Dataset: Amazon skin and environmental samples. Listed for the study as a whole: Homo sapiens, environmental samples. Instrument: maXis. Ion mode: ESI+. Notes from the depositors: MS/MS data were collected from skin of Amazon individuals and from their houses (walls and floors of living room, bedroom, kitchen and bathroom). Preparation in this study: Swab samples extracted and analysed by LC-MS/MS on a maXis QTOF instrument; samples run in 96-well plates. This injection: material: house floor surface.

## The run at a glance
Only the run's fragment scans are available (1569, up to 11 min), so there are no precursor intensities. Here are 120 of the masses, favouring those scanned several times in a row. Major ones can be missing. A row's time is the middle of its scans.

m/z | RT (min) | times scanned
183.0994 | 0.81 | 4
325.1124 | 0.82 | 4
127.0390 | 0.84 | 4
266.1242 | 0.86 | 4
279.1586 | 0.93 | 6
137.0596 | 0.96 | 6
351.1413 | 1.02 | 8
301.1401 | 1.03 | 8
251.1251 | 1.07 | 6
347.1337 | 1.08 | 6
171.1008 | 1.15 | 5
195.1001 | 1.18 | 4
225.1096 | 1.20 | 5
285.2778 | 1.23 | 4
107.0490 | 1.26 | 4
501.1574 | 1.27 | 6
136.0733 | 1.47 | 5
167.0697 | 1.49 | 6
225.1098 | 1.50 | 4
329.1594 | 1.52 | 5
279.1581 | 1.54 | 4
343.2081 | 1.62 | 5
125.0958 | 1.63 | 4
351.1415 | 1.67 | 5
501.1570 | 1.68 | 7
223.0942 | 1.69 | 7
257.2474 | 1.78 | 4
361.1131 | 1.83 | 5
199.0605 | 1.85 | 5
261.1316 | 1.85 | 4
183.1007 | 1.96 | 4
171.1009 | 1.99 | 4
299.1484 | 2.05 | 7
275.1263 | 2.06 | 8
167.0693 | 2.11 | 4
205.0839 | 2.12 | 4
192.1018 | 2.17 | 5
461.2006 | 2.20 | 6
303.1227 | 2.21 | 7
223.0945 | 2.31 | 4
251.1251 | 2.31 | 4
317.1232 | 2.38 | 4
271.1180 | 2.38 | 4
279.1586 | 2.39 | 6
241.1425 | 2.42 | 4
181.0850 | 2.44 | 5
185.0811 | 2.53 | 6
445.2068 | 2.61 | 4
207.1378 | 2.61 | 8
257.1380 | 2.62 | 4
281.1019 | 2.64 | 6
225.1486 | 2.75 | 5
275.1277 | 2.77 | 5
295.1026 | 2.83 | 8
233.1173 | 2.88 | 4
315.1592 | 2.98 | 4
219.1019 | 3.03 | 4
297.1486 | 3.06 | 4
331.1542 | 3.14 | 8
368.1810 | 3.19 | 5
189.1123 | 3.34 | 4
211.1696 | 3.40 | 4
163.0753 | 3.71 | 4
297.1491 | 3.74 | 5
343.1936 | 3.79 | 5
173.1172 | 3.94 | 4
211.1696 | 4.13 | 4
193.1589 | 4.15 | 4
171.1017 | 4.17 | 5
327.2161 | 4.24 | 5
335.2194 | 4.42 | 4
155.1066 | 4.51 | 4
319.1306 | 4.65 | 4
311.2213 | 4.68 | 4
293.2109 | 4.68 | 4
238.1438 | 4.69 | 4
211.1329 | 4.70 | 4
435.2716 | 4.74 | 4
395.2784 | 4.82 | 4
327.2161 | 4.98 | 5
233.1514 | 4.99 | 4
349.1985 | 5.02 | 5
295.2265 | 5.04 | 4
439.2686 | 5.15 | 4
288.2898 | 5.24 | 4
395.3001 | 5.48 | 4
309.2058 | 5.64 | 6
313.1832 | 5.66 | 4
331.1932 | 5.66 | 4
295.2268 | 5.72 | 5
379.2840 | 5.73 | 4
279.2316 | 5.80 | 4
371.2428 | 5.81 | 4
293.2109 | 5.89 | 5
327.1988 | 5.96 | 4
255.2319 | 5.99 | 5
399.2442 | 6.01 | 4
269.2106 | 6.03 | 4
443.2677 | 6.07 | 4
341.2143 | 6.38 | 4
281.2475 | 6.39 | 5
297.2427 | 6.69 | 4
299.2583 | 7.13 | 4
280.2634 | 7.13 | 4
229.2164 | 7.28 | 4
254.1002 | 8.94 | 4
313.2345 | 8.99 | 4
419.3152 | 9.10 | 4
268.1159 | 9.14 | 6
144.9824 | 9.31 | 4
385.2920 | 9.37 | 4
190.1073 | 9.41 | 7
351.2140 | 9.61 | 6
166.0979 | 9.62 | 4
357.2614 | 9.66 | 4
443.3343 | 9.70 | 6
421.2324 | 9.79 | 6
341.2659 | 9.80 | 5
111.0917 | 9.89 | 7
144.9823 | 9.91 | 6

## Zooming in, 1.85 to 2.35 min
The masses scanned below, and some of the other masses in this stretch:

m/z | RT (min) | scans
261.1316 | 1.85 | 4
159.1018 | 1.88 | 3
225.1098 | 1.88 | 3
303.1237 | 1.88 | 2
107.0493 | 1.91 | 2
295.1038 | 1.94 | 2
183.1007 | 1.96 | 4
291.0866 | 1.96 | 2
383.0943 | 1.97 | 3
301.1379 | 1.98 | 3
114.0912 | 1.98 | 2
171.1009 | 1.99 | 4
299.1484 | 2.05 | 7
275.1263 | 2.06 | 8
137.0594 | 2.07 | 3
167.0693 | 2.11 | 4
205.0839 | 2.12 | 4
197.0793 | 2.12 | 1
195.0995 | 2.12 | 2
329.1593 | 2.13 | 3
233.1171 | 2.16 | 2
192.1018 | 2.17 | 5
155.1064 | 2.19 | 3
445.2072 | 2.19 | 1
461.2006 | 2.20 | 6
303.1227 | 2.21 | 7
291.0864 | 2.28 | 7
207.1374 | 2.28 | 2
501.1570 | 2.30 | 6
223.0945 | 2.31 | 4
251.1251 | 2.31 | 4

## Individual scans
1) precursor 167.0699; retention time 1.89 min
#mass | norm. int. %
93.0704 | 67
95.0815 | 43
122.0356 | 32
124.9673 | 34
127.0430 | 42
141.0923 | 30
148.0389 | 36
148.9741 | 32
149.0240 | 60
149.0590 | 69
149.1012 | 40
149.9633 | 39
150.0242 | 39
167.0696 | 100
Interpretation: Likely formula C9H10O3 ([M+H]+, ion C9H11O3+).

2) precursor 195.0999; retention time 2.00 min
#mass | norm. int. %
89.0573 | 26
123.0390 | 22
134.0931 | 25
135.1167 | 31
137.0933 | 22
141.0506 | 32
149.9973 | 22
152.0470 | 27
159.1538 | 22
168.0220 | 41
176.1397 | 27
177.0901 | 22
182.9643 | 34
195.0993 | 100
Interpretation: Tentative composition C9H16NaO3+. This scan alone may not settle the call.

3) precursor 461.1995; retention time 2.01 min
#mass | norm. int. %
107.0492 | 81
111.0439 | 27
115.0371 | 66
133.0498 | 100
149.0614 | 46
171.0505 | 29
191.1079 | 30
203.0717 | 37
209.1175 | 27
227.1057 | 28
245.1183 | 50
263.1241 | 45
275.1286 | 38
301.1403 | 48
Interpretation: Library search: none. No formula scored well.

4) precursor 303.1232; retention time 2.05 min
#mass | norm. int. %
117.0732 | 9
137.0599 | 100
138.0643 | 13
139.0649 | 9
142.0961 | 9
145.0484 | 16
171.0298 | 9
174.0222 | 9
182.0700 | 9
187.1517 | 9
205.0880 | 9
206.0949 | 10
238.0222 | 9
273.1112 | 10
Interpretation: The ion is C17H19O5+. (p = 0.95).
Annotated peaks:
- 273.1112: C16H17O4+ loss of CH2O
- 206.0949: C12H14O3+•
- 171.0298: C7H7O5+
- 137.0599: C8H9O2+

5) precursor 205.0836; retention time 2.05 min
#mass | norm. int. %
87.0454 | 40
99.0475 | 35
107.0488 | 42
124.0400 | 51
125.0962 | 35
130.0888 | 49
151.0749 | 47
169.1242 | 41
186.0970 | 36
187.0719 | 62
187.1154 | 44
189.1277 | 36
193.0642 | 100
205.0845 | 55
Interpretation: Tentative composition C10H14NaO3+. This scan alone may not settle the call. Much of the strong signal is not assigned to this ion.

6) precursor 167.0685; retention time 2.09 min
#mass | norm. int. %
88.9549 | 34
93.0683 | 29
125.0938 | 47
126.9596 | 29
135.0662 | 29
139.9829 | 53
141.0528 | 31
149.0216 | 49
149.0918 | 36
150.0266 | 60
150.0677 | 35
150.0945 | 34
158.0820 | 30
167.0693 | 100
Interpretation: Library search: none. No formula scored well. Precursor loses C2H2O3 to 93.0683.

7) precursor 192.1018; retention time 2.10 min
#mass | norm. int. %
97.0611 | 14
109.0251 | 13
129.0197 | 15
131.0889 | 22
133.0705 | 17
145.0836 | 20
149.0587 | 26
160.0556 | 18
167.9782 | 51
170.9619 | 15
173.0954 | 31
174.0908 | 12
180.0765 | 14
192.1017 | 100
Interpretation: Tentative composition C11H14NO2+. Much of the strong signal is not assigned to this ion.

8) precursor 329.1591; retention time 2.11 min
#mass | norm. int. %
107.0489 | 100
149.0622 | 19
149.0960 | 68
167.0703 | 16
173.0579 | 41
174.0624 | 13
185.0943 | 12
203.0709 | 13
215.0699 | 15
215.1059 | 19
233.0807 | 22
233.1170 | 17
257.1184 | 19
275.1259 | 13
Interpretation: Likely formula C16H24O7 ([M+H]+, ion C16H25O7+). (p = 0.96).
Annotated peaks:
- 257.1184: C16H17O3+
- 233.1170: C14H17O3+
- 233.0807: C13H13O4+
- 215.1059: C14H15O2+
- 215.0699: C13H11O3+
- 167.0703: C9H11O3+
- 149.0960: C10H13O+
- 107.0489: C7H7O+
Possible structures for C16H24O7 [M+H]+ (probability):
- Rhododendrin, CC(CCc1ccc(O)cc1)OC1OC(CO)C(O)C(O)C1O (28%)
- CC(O)CCc1ccc(OC2OC(CO)C(O)C(O)C2O)cc1 (10%)
- something else (62%)

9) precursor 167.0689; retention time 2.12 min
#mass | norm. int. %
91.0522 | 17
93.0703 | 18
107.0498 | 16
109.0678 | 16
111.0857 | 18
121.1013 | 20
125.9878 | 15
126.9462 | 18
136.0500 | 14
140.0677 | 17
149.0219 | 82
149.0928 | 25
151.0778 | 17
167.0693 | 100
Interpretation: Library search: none. No formula scored well. Small ions: 93.0703 C7H9+.

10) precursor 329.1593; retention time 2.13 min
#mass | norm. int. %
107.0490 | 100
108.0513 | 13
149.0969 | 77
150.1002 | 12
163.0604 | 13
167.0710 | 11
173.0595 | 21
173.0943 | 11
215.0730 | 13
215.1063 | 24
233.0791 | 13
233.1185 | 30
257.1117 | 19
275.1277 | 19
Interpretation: Likely formula C16H24O7 ([M+H]+, ion C16H25O7+). (p = 0.95).
Annotated peaks:
- 275.1277: C16H19O4+ loss of 3 H2O
- 233.1185: C14H17O3+
- 215.1063: C14H15O2+
- 173.0595: C11H9O2+
- 167.0710: C9H11O3+
- 163.0604: C6H11O5+
- 149.0969: C10H13O+
- 107.0490: C7H7O+
Possible structures for C16H24O7 [M+H]+ (probability):
- Rhododendrin, CC(CCc1ccc(O)cc1)OC1OC(CO)C(O)C(O)C1O (28%)
- CC(O)CCc1ccc(OC2OC(CO)C(O)C(O)C2O)cc1 (10%)
- something else (62%)

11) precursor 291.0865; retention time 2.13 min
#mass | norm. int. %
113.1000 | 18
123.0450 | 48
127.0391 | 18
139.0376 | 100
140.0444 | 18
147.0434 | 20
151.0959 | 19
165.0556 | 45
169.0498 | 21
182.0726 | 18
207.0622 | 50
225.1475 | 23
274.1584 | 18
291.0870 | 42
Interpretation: The ion is C15H15O6+. Much of the strong signal is not assigned to this ion.

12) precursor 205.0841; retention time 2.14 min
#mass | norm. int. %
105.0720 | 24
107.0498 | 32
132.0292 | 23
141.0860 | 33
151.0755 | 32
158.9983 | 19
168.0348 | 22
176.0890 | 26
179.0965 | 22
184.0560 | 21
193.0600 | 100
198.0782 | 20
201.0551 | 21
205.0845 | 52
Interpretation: Tentative composition C10H14NaO3+. This scan alone may not settle the call. Much of the strong signal is not assigned to this ion.

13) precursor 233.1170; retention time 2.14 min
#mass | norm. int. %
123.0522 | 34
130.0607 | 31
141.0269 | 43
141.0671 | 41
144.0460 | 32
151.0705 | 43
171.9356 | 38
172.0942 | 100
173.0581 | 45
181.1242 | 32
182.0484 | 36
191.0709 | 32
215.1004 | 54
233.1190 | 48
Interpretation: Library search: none. No formula scored well. Precursor loses C3H6 to 191.0709.

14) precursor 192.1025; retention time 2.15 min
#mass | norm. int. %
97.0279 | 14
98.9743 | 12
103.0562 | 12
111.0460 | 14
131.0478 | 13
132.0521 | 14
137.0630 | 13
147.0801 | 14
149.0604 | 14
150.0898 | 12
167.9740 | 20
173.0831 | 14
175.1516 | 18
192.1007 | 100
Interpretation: Tentative composition C11H14NO2+.

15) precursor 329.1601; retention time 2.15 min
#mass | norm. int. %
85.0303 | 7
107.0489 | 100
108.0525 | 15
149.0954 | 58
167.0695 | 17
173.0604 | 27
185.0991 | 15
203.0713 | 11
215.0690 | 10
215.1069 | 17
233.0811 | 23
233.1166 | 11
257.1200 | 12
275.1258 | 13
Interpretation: Likely formula C16H24O7 ([M+H]+, ion C16H25O7+). (p = 0.96).
Annotated peaks:
- 233.1166: C14H17O3+
- 233.0811: C13H13O4+
- 215.1069: C14H15O2+
- 215.0690: C13H11O3+
- 173.0604: C11H9O2+
- 167.0695: C9H11O3+
- 149.0954: C10H13O+
- 107.0489: C7H7O+
Possible structures for C16H24O7 [M+H]+ (probability):
- Rhododendrin, CC(CCc1ccc(O)cc1)OC1OC(CO)C(O)C(O)C1O (28%)
- CC(O)CCc1ccc(OC2OC(CO)C(O)C(O)C2O)cc1 (10%)
- something else (62%)

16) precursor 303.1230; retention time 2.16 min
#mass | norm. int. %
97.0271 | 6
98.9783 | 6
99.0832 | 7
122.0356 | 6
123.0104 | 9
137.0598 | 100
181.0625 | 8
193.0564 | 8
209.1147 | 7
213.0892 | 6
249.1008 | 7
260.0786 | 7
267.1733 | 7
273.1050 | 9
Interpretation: Likely formula C17H18O5 ([M+H]+, ion C17H19O5+). (p = 0.81).
Annotated peaks:
- 137.0598: C8H9O2+

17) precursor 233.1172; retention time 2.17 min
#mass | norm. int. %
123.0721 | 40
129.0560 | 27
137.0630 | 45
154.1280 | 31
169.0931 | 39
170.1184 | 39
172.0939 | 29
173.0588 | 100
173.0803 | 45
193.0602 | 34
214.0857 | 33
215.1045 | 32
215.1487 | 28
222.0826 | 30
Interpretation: Tentative composition C14H17O3+. Much of the strong signal is not assigned to this ion.

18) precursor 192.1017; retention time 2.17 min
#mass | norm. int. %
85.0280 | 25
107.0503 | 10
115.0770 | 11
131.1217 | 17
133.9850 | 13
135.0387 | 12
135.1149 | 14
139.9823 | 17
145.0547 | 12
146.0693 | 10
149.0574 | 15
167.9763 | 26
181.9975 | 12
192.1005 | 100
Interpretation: Tentative composition C11H14NO2+.

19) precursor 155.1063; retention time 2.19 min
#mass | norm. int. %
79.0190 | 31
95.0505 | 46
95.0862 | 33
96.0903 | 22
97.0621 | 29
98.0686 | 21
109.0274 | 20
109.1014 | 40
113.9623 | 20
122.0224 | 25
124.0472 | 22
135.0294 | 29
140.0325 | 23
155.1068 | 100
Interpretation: The ion is C9H15O2+.

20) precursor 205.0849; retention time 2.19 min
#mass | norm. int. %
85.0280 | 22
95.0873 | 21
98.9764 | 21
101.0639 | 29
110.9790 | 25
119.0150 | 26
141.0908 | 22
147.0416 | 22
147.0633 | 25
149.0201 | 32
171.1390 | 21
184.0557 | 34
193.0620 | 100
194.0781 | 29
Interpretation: Tentative composition C10H14NaO3+. This scan alone may not settle the call. Much of the strong signal is not assigned to this ion.

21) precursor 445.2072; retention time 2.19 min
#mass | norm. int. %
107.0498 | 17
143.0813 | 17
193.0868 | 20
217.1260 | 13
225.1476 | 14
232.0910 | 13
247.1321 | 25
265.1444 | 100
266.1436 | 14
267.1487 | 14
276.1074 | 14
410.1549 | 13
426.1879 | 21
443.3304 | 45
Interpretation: Tentative composition C21H33O10+. Much of the strong signal is not assigned to this ion.

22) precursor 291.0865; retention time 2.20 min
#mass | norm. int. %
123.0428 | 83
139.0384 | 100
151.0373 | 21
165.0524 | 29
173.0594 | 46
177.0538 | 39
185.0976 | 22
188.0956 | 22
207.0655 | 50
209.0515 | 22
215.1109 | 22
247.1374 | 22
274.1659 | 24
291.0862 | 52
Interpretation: Tentative composition C15H15O6+. This scan alone may not settle the call.

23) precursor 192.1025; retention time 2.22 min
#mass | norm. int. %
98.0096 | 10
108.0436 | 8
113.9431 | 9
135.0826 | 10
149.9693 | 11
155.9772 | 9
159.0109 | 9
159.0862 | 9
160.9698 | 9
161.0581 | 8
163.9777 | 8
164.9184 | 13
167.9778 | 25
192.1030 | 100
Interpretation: Tentative composition C11H14NO2+.

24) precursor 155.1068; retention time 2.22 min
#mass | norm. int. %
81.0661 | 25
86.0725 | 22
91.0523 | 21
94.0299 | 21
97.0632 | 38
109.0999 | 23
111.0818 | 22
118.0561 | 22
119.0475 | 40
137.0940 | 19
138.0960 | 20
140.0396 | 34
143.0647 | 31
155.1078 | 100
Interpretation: The ion is C9H15O2+.

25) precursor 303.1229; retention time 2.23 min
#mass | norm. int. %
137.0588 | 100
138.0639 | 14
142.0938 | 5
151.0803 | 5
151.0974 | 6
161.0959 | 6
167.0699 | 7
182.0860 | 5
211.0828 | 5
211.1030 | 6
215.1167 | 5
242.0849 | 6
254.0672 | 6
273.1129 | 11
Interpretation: Likely formula C17H18O5 ([M+H]+, ion C17H19O5+). (p = 0.80).
Annotated peaks:
- 273.1129: C16H17O4+ loss of CH2O
- 167.0699: C9H11O3+
- 161.0959: C11H13O+
- 137.0588: C8H9O2+

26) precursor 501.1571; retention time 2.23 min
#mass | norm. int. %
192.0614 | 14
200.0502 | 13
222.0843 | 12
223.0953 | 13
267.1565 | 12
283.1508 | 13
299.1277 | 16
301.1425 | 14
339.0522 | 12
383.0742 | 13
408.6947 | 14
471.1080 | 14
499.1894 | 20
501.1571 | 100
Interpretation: Tentative composition C20H30NaO13+. Another ion of the same compound would help confirm this.

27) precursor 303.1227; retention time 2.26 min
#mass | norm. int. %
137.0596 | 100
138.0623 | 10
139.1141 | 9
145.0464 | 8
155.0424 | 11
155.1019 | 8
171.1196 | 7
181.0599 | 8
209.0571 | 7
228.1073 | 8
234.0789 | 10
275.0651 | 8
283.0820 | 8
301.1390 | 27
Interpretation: Tentative composition C17H19O5+. (p = 0.81).
Annotated peaks:
- 137.0596: C8H9O2+

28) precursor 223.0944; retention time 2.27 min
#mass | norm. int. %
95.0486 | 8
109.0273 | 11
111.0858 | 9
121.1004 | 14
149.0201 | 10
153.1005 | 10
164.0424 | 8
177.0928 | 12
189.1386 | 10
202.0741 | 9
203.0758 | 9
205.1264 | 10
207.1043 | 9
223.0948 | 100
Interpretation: Tentative composition C10H16NaO4+.

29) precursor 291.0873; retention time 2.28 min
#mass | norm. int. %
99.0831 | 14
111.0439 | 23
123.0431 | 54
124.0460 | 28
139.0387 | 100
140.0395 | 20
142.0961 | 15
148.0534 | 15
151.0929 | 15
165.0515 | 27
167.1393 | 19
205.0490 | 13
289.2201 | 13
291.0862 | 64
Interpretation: Likely formula C15H14O6 ([M+H]+, ion C15H15O6+). Much of the strong signal is not assigned to this ion.

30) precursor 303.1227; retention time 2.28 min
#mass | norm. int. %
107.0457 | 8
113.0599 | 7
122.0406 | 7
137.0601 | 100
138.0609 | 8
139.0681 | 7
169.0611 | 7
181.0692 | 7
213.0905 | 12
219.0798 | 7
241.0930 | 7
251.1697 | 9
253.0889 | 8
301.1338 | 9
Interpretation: Likely formula C17H18O5 ([M+H]+, ion C17H19O5+). (p = 0.72).
Annotated peaks:
- 219.0798: C16H11O+
- 213.0905: C14H13O2+ loss of C3H6O3
- 137.0601: C8H9O2+
- 113.0599: C6H9O2+

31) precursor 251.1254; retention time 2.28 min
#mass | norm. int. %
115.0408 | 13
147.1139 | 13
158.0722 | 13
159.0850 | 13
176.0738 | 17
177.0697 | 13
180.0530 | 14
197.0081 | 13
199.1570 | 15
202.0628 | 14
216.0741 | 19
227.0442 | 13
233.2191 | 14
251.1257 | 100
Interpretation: Tentative composition C12H20NaO4+. This scan alone may not settle the call.

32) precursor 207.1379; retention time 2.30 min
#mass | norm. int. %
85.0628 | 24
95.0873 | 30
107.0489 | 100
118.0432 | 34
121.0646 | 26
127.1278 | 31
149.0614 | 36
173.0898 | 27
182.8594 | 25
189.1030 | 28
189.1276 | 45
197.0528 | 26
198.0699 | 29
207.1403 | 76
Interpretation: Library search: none. No formula scored well. Precursor loses H2O to 189.1276.

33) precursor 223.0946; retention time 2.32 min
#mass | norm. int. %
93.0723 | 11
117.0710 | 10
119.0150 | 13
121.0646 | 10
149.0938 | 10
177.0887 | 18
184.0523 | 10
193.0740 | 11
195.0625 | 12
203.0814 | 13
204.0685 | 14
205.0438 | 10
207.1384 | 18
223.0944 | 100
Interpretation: Tentative composition C10H16NaO4+. This scan alone may not settle the call.

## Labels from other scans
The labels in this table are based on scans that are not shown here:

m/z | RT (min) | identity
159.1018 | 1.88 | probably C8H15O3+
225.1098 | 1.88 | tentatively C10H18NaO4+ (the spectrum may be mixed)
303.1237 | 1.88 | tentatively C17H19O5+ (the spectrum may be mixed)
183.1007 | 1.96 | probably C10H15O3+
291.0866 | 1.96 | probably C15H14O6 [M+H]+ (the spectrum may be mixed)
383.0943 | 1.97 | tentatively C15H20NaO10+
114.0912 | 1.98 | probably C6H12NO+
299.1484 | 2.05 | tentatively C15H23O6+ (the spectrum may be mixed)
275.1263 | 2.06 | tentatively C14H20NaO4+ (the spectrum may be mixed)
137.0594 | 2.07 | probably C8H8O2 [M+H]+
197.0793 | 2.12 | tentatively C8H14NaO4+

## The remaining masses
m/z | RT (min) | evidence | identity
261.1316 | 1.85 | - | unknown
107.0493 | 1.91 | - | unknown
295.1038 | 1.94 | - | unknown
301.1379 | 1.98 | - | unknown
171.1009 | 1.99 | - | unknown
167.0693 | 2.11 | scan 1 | probably C9H10O3 [M+H]+
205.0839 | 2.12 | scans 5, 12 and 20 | tentatively C10H14NaO3+ (the spectrum may be mixed)
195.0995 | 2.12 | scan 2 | tentatively C9H16NaO3+
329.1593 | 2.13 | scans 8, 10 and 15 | probably C16H24O7 [M+H]+
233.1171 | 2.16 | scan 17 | tentatively C14H17O3+ (the spectrum may be mixed)
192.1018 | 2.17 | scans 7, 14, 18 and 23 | tentatively C11H14NO2+ (the spectrum may be mixed)
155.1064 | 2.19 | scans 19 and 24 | probably C9H15O2+
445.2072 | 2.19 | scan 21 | tentatively C21H33O10+ (the spectrum may be mixed)
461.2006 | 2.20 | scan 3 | unknown
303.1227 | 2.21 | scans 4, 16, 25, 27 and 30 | probably C17H18O5 [M+H]+
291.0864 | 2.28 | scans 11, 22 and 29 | probably C15H14O6 [M+H]+ (the spectrum may be mixed)
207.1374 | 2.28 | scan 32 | unknown
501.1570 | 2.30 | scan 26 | tentatively C20H30NaO13+
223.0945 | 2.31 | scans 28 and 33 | tentatively C10H16NaO4+
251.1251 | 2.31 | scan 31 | tentatively C12H20NaO4+